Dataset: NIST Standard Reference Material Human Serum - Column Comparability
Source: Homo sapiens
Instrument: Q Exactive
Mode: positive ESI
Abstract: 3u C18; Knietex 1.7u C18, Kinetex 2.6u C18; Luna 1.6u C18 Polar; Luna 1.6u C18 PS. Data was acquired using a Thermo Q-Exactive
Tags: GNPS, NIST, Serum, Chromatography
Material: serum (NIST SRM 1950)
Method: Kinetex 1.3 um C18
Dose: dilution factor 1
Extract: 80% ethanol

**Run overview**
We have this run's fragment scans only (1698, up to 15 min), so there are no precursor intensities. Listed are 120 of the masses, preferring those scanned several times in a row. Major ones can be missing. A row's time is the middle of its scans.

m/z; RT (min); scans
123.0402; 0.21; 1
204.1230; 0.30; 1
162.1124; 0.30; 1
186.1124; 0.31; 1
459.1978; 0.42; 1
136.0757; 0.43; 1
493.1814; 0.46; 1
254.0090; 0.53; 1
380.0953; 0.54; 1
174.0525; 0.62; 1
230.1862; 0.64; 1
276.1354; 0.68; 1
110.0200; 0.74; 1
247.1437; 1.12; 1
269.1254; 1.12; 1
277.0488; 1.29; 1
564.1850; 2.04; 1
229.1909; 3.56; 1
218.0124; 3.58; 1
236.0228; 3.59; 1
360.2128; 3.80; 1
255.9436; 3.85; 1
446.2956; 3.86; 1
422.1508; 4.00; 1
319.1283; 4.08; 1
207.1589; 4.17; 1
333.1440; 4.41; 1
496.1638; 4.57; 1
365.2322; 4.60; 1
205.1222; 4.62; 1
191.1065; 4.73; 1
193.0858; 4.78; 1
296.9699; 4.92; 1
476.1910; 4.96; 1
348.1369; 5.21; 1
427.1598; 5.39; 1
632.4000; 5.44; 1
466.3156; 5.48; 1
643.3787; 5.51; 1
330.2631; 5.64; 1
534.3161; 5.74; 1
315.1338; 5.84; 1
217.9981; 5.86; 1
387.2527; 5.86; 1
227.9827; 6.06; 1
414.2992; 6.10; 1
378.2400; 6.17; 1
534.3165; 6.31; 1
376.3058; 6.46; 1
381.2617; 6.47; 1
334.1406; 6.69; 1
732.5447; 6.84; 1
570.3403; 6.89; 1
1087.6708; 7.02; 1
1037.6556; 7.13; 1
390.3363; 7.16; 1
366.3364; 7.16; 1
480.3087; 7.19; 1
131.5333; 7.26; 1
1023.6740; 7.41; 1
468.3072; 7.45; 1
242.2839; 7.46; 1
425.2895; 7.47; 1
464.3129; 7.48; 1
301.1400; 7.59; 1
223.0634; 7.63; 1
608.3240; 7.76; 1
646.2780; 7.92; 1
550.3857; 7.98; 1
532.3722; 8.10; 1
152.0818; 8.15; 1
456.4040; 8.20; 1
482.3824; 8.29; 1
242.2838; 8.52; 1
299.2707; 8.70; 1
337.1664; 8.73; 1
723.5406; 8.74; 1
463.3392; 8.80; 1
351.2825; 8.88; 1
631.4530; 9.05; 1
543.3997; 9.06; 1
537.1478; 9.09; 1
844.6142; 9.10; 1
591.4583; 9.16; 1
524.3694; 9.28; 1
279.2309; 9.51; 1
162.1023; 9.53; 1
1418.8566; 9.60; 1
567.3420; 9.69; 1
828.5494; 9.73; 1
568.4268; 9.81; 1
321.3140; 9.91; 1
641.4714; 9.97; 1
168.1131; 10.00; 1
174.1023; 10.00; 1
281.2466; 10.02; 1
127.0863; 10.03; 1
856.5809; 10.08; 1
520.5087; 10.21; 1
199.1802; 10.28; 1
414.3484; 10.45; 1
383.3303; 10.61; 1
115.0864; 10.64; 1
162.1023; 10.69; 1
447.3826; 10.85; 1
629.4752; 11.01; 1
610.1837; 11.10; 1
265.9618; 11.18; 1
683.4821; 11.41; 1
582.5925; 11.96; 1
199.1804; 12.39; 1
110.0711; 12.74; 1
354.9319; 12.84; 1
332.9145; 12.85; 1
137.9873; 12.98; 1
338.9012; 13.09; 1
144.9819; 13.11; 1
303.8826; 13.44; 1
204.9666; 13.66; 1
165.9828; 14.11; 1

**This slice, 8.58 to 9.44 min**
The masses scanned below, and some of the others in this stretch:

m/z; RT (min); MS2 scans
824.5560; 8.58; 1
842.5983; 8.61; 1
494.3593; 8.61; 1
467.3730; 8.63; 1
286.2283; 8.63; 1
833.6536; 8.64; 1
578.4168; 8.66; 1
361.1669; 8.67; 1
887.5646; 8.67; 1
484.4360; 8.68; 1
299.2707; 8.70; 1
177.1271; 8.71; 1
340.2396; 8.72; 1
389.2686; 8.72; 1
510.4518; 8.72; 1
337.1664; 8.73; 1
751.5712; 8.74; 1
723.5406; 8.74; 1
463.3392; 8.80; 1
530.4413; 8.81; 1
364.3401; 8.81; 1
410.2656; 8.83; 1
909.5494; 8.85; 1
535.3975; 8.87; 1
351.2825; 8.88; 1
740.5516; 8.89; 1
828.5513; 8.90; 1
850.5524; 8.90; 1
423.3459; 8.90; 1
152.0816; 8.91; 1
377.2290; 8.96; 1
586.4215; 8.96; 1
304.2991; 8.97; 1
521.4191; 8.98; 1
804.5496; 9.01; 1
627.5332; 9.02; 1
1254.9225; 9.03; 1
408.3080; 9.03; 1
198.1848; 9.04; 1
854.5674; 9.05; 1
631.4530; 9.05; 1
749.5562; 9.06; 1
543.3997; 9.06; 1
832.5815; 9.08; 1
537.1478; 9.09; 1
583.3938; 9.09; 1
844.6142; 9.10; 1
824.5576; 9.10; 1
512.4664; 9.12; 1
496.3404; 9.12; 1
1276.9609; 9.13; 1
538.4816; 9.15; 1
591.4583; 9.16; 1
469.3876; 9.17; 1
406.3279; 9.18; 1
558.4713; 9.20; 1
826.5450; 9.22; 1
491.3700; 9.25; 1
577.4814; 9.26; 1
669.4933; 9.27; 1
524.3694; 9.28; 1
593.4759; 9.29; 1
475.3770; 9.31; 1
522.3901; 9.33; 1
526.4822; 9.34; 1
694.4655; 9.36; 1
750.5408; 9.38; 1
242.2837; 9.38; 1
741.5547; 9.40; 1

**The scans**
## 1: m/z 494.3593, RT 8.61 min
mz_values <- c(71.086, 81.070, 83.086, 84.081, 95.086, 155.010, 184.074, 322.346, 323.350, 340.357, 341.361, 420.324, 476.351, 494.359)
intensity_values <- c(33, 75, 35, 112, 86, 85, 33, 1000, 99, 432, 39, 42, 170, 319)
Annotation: C25H52NO6P, [M+H]+: LPE O-20:1 or an isomer (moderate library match). Belongs to ether lysophosphatidylethanolamine.
Peak assignments:
m/z 494.359 C25H53NO6P+ (precursor)
m/z 476.351 C25H51NO5P+ loss of H2O
m/z 420.324 C22H47NO4P+ loss of C3H6O2
m/z 340.357 C22H46NO+
m/z 322.346 C22H44N+
m/z 155.010 C3H8O5P+

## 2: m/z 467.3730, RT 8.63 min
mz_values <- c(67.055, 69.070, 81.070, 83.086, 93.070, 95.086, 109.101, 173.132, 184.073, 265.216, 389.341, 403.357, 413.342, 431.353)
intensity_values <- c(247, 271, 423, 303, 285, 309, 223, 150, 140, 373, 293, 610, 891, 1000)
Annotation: Ion formula probably C28H51O5+.
Peak assignments:
m/z 431.353 C28H47O3+ loss of 2 H2O
m/z 413.342 C28H45O2+ loss of 3 H2O
m/z 403.357 C27H47O2+ loss of CH2O2 + H2O
m/z 389.341 C26H45O2+ loss of C2H6O3
m/z 265.216 C17H29O2+
m/z 173.132 C13H17+
m/z 109.101 C8H13+
m/z 95.086 C7H11+
m/z 93.070 C7H9+
m/z 83.086 C6H11+
m/z 81.070 C6H9+
m/z 69.070 C5H9+
m/z 67.055 C5H7+

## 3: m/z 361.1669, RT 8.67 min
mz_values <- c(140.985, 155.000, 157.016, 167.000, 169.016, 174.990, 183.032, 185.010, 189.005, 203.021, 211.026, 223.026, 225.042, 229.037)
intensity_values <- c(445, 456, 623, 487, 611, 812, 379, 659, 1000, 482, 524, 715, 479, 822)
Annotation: Likely metal adduct ion.

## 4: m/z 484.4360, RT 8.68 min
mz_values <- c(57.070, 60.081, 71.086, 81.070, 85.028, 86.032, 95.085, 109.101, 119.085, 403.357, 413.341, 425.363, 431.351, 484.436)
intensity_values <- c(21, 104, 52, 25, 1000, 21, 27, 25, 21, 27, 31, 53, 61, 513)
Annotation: Level 3: CAR 22:0 | C29H57NO4 | [M+H]+.
Peak assignments:
m/z 484.436 C29H58NO4+ (precursor)
m/z 425.363 C26H49O4+ loss of C3H9N
m/z 85.028 C4H5O2+
m/z 71.086 C5H11+
m/z 60.081 C3H10N+

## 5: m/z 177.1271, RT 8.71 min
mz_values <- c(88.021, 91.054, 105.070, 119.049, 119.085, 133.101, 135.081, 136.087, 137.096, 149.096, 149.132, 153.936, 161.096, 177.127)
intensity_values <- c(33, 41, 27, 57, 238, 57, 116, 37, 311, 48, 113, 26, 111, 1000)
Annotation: Ion formula C12H17O+; adduct and structure open.
Peak assignments:
m/z 177.127 C12H17O+ (precursor)
m/z 161.096 C11H13O+ loss of CH4
m/z 149.132 C11H17+ loss of CO
m/z 149.096 C10H13O+ loss of C2H4
m/z 137.096 C9H13O+ loss of C3H4
m/z 136.087 C9H12O+•
m/z 135.081 C9H11O+ loss of C3H6
m/z 133.101 C10H13+ loss of C2H4O
m/z 119.085 C9H11+ loss of C3H6O
m/z 119.049 C8H7O+ loss of C4H10
m/z 105.070 C8H9+ loss of C4H8O
m/z 91.054 C7H7+ loss of C5H10O

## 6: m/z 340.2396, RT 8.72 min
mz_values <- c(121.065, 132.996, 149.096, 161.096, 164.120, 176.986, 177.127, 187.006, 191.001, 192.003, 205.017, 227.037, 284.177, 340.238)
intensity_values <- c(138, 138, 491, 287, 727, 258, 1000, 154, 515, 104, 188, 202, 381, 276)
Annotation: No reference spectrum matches. No formula scored well. Losses from the precursor: C4H8 to 284.177. By mass alone: 149.096 C10H13O+, 121.065 C8H9O+.

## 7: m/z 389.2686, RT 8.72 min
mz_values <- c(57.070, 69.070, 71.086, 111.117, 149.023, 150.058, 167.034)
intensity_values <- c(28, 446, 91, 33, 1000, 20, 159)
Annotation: Ion formula C24H37O4+; adduct and structure open. Likely class: Benzene and substituted derivatives.
Peak assignments:
m/z 167.034 C8H7O4+
m/z 149.023 C8H5O3+
m/z 71.086 C5H11+
m/z 69.070 C5H9+

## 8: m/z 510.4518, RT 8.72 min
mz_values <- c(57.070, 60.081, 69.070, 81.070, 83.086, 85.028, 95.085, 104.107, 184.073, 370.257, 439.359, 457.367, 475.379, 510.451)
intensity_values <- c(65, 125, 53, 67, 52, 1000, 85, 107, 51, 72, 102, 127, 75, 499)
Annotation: Ion formula C31H60NO4+; adduct and structure open. Likely class: Fatty Acyls.
Peak assignments:
m/z 510.451 C31H60NO4+ (precursor)
m/z 104.107 C5H14NO+
m/z 95.085 C7H11+
m/z 85.028 C4H5O2+
m/z 83.086 C6H11+
m/z 81.070 C6H9+
m/z 69.070 C5H9+
m/z 60.081 C3H10N+
m/z 57.070 C4H9+

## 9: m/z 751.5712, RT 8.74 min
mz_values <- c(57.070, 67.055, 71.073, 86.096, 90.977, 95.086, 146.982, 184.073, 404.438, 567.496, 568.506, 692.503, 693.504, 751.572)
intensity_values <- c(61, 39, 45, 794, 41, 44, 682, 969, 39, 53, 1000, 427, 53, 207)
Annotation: Ion formula C41H81N2NaO6P+; adduct and structure open. Likely class: Sphingolipids.
Peak assignments:
m/z 751.572 C41H81N2NaO6P+ (precursor)
m/z 146.982 C2H5NaO4P+
m/z 95.086 C7H11+
m/z 86.096 C5H12N+
m/z 57.070 C4H9+

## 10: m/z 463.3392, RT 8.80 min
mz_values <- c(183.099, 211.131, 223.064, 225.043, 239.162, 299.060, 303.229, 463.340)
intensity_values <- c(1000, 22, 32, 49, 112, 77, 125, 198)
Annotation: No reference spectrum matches. Candidate ion formulas, none certain: C26H48NaO5+, score 0.10.

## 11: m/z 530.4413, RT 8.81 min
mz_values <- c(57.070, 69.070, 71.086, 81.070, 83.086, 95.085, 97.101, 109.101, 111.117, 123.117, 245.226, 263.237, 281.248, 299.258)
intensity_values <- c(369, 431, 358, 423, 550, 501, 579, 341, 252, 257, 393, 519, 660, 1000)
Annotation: Level 4: C30H56O6 | [M+NH4]+.
Peak assignments:
m/z 299.258 C18H35O3+
m/z 281.248 C18H33O2+
m/z 263.237 C18H31O+
m/z 245.226 C18H29+
m/z 123.117 C9H15+
m/z 111.117 C8H15+
m/z 109.101 C8H13+
m/z 97.101 C7H13+
m/z 95.085 C7H11+
m/z 83.086 C6H11+
m/z 81.070 C6H9+
m/z 71.086 C5H11+
m/z 69.070 C5H9+
m/z 57.070 C4H9+

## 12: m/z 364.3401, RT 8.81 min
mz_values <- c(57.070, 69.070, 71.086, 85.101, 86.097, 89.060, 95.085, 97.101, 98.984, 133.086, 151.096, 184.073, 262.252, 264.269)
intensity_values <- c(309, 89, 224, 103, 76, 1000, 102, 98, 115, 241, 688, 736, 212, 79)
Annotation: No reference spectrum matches. No formula scored well. By mass alone: 133.086 C6H13O3+, 97.101 C7H13+, 95.085 C7H11+, 89.060 C4H9O2+, 86.097 C5H12N+, 85.101 C6H13+, 71.086 C5H11+, 69.070 C5H9+, 57.070 C4H9+.

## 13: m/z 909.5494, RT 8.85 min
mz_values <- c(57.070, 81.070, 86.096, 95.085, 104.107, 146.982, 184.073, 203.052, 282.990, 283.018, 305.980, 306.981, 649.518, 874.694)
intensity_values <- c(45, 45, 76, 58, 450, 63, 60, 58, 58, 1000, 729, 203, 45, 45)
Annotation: Ion formula probably C47H83NaO13P+. Another ion of the same compound would help confirm this.

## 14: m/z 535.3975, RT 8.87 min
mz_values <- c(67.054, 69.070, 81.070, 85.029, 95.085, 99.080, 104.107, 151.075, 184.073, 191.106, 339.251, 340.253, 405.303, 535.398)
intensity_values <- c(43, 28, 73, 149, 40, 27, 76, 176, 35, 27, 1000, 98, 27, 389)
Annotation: Elutes with scan 11, and together they fit one molecule, C30H56O6, as [M+NH4]+ there and [M+Na]+ here. Without that clue: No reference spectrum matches. No formula scored well. By mass alone: 104.107 C5H14NO+, 85.029 C4H5O2+, 81.070 C6H9+.

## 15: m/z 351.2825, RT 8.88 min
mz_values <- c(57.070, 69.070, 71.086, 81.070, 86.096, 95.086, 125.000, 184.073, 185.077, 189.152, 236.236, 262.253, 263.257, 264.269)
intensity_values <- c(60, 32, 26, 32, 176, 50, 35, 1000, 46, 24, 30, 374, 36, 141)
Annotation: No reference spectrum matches. No formula scored well. By mass alone: 95.086 C7H11+, 86.096 C5H12N+, 57.070 C4H9+.

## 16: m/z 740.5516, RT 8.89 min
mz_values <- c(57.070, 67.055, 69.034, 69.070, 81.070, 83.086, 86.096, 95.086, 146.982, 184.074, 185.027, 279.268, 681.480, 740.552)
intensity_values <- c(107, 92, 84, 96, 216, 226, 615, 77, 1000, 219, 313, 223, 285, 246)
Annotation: Ion C40H80NNaO7P+, likely [M+Na]+ of C40H80NO7P; structure open. Likely class: Glycerophospholipids.
Peak assignments:
m/z 740.552 C40H80NNaO7P+ (precursor)
m/z 681.480 C37H71NaO7P+ loss of C3H9N
m/z 279.268 C19H35O+
m/z 146.982 C2H5NaO4P+
m/z 95.086 C7H11+
m/z 86.096 C5H12N+
m/z 83.086 C6H11+
m/z 81.070 C6H9+
m/z 69.070 C5H9+
m/z 69.034 C4H5O+
m/z 67.055 C5H7+
m/z 57.070 C4H9+

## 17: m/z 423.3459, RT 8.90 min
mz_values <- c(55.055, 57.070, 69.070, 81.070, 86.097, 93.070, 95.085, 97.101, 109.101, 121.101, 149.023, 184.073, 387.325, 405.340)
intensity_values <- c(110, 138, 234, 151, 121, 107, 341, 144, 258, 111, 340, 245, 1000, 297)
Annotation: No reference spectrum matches. No formula scored well. Losses from the precursor: 2 H2O to 387.325. By mass alone: 121.101 C9H13+, 109.101 C8H13+, 97.101 C7H13+, 95.085 C7H11+, 93.070 C7H9+, 86.097 C5H12N+, 81.070 C6H9+, 69.070 C5H9+, 57.070 C4H9+, 55.055 C4H7+.

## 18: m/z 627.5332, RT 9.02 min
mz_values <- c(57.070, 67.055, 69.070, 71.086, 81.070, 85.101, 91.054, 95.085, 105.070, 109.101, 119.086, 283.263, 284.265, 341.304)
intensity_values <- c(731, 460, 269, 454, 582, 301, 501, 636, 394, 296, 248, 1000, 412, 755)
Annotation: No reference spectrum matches. Candidate ion formulas, none certain: C41H71O4+, score 0.82. If right, neutral C41H70O4, [M+H]+. If C41H71O4+: fragment formulas: 341.304 C21H41O3+, 283.263 C18H35O2+, 119.086 C9H11+, 109.101 C8H13+, 105.070 C8H9+, 95.085 C7H11+, 91.054 C7H7+, 85.101 C6H13+, 81.070 C6H9+, 71.086 C5H11+, 69.070 C5H9+, 67.055 C5H7+, 57.070 C4H9+.

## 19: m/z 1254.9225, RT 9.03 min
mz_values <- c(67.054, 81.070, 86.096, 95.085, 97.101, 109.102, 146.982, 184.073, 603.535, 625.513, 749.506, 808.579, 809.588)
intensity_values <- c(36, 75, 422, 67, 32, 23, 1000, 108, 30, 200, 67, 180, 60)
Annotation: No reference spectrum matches. No formula scored well. By mass alone: 95.085 C7H11+, 86.096 C5H12N+, 81.070 C6H9+.

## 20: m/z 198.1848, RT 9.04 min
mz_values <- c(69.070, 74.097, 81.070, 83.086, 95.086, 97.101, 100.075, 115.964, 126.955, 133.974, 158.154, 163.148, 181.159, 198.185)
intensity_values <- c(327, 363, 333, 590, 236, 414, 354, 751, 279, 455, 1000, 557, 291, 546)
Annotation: Ion formula C12H24NO+; adduct and structure open. Possibly formed in the source.
Peak assignments:
m/z 198.185 C12H24NO+ (precursor)
m/z 181.159 C12H21O+ loss of NH3
m/z 163.148 C12H19+ loss of H2O + NH3
m/z 158.154 C9H20NO+ loss of C3H4
m/z 100.075 C5H10NO+ loss of C7H14
m/z 97.101 C7H13+
m/z 95.086 C7H11+
m/z 83.086 C6H11+
m/z 81.070 C6H9+
m/z 74.097 C4H12N+
m/z 69.070 C5H9+

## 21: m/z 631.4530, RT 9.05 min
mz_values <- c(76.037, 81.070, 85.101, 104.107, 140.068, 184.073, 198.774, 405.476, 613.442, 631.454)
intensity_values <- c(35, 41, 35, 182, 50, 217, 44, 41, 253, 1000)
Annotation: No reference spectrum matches. No formula scored well. Losses from the precursor: H2O to 613.442. By mass alone: 104.107 C5H14NO+, 85.101 C6H13+, 81.070 C6H9+.

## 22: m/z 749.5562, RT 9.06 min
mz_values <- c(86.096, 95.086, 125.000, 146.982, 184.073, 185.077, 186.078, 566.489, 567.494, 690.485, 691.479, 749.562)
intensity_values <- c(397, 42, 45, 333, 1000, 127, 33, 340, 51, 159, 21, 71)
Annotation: Ion formula C41H79N2NaO6P+; adduct and structure open.
Peak assignments:
m/z 749.562 C41H79N2NaO6P+ (precursor)
m/z 690.485 C38H70NNaO6P+ loss of C3H9N
m/z 146.982 C2H5NaO4P+
m/z 95.086 C7H11+
m/z 86.096 C5H12N+

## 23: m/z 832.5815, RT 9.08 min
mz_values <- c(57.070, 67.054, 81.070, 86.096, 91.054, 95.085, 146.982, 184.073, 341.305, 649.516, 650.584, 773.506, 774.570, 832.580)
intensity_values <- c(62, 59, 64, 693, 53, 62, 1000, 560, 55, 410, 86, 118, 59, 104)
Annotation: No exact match. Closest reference: PC 36:4 ([M+Na]+ 804.5514), shifted by +28.0313 (+C2H4). So [M+Na]+ of C46H84NO8P. The link is tentative.
Peak assignments:
m/z 832.580 C46H84NNaO8P+ (precursor)
m/z 773.506 C43H75NaO8P+ loss of C3H9N
m/z 341.305 C21H41O3+
m/z 146.982 C2H5NaO4P+
m/z 95.085 C7H11+
m/z 91.054 C7H7+
m/z 86.096 C5H12N+
m/z 81.070 C6H9+

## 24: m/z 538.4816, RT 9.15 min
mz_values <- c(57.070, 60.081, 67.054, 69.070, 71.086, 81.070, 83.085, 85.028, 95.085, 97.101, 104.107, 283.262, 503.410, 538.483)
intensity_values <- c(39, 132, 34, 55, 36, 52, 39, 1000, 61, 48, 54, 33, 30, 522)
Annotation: Ion formula C33H64NO4+; adduct and structure open. Likely class: Fatty Acyls.
Peak assignments:
m/z 538.483 C33H64NO4+ (precursor)
m/z 104.107 C5H14NO+
m/z 97.101 C7H13+
m/z 95.085 C7H11+
m/z 85.028 C4H5O2+
m/z 81.070 C6H9+
m/z 69.070 C5H9+
m/z 60.081 C3H10N+

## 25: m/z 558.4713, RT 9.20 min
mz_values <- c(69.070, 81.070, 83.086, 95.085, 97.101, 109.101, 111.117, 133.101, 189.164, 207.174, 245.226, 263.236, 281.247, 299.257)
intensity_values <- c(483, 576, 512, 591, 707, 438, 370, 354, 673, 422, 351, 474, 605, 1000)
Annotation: Ion C32H64NO6+, likely [M+NH4]+ of C32H60O6; structure open.
Peak assignments:
m/z 299.257 C18H35O3+
m/z 281.247 C18H33O2+
m/z 263.236 C18H31O+
m/z 245.226 C18H29+
m/z 207.174 C14H23O+
m/z 189.164 C14H21+
m/z 133.101 C10H13+
m/z 111.117 C8H15+
m/z 109.101 C8H13+
m/z 97.101 C7H13+
m/z 95.085 C7H11+
m/z 83.086 C6H11+
m/z 81.070 C6H9+
m/z 69.070 C5H9+

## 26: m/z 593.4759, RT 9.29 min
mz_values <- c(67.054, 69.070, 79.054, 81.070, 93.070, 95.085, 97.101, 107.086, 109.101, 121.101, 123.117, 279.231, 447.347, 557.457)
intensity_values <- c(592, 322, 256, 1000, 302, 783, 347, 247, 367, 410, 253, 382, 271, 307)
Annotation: Ion formula probably C36H65O6+.
Peak assignments:
m/z 557.457 C36H61O4+ loss of 2 H2O
m/z 447.347 C28H47O4+
m/z 279.231 C18H31O2+
m/z 123.117 C9H15+
m/z 121.101 C9H13+
m/z 109.101 C8H13+
m/z 107.086 C8H11+
m/z 97.101 C7H13+
m/z 95.085 C7H11+
m/z 93.070 C7H9+
m/z 81.070 C6H9+
m/z 79.054 C6H7+
m/z 69.070 C5H9+
m/z 67.054 C5H7+

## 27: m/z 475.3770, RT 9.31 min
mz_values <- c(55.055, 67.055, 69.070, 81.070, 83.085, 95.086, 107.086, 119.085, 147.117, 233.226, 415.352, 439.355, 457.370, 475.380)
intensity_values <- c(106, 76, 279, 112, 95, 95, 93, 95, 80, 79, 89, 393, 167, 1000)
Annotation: Ion formula C30H51O4+; adduct and structure open.
Peak assignments:
m/z 475.380 C30H51O4+ (precursor)
m/z 439.355 C30H47O2+ loss of 2 H2O
m/z 233.226 C17H29+
m/z 147.117 C11H15+
m/z 119.085 C9H11+
m/z 107.086 C8H11+
m/z 95.086 C7H11+
m/z 83.085 C6H11+
m/z 81.070 C6H9+
m/z 69.070 C5H9+
m/z 67.055 C5H7+
m/z 55.055 C4H7+

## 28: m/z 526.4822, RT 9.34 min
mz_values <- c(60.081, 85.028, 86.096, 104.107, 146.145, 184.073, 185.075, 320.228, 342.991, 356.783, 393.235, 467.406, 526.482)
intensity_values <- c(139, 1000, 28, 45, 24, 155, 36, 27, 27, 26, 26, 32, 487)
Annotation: Level 3: CAR 25:0 | C32H63NO4 | [M+H]+.
Peak assignments:
m/z 526.482 C32H64NO4+ (precursor)
m/z 104.107 C5H14NO+
m/z 85.028 C4H5O2+
m/z 60.081 C3H10N+

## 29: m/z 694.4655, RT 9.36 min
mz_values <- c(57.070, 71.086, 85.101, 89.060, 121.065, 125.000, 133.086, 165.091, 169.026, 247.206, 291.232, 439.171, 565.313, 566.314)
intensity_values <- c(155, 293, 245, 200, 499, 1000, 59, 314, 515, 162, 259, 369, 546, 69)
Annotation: Ion C35H69NO10P+, likely [M+NH4]+ of C35H65O10P; structure open.
Peak assignments:
m/z 565.313 C27H50O10P+
m/z 439.171 C18H32O10P+
m/z 291.232 C19H31O2+
m/z 247.206 C17H27O+
m/z 169.026 C4H10O5P+
m/z 165.091 C10H13O2+
m/z 125.000 C2H6O4P+
m/z 121.065 C8H9O+
m/z 85.101 C6H13+
m/z 71.086 C5H11+
m/z 57.070 C4H9+

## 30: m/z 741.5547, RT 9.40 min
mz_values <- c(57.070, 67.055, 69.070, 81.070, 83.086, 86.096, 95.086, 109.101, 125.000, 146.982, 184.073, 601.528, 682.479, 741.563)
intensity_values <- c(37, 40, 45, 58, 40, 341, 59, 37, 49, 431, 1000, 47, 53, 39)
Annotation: Ion formula probably C39H79N2NaO7P+. A better scan would help confirm this.
Peak assignments:
m/z 682.479 C36H70NNaO7P+ loss of C3H9N
m/z 146.982 C2H5NaO4P+
m/z 95.086 C7H11+
m/z 86.096 C5H12N+
m/z 83.086 C6H11+
m/z 81.070 C6H9+
m/z 69.070 C5H9+
m/z 67.055 C5H7+

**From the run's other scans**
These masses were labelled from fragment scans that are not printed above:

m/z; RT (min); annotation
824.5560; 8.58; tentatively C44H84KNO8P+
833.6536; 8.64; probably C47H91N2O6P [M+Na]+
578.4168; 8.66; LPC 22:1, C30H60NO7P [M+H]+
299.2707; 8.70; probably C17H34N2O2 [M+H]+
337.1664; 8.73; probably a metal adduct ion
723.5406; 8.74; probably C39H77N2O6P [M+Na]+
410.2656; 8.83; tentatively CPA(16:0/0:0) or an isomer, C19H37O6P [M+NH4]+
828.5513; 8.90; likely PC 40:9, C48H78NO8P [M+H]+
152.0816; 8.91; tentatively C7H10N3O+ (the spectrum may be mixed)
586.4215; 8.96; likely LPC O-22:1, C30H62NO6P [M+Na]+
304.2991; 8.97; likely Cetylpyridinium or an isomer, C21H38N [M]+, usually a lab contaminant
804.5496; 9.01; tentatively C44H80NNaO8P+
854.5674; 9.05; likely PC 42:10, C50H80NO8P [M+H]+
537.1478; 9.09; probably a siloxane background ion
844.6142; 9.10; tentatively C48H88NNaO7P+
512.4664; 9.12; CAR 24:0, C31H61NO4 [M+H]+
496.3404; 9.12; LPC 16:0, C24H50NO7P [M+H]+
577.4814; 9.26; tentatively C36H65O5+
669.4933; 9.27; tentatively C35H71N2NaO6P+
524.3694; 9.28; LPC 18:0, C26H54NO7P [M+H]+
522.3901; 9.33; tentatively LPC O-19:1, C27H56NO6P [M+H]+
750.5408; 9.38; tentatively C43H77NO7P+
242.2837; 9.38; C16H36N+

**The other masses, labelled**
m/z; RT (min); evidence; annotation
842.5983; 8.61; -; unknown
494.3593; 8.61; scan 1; tentatively LPE O-20:1 or an isomer, C25H52NO6P [M+H]+
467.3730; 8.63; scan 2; tentatively C28H51O5+
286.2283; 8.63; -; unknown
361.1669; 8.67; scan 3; probably a metal adduct ion
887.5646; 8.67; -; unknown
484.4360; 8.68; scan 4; CAR 22:0, C29H57NO4 [M+H]+
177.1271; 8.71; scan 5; C12H17O+
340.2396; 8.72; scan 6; unknown
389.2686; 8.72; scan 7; C24H37O4+
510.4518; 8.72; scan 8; C31H60NO4+
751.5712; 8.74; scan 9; C41H81N2NaO6P+
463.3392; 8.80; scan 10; unknown
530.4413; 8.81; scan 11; probably C30H56O6 [M+NH4]+
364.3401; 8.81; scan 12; unknown
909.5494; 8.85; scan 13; tentatively C47H83NaO13P+
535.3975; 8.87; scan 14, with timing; probably [M+Na]+ of the molecule that gives 530.4413 (C30H56O6)
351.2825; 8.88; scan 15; unknown
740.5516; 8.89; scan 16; probably C40H80NO7P [M+Na]+
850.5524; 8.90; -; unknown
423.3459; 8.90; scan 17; unknown
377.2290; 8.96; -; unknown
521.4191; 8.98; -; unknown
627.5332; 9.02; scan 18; unknown
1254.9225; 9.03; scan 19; unknown
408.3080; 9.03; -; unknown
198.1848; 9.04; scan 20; C12H24NO+
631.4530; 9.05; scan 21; unknown
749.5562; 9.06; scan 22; C41H79N2NaO6P+
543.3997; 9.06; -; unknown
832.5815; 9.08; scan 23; probably C46H84NO8P [M+Na]+
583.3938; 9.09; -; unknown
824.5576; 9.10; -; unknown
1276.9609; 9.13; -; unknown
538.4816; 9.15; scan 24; C33H64NO4+
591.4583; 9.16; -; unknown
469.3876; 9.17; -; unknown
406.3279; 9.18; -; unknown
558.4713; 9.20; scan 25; probably C32H60O6 [M+NH4]+
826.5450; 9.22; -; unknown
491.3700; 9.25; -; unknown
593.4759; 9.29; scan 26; tentatively C36H65O6+
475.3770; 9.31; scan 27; C30H51O4+
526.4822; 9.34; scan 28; CAR 25:0, C32H63NO4 [M+H]+
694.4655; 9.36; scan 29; probably C35H65O10P [M+NH4]+
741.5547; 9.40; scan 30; tentatively C39H79N2NaO7P+

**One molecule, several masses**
- At 8.81 min, 2 masses probably come from one molecule, C30H56O6: 530.4413 [M+NH4]+ and 535.3975 [M+Na]+.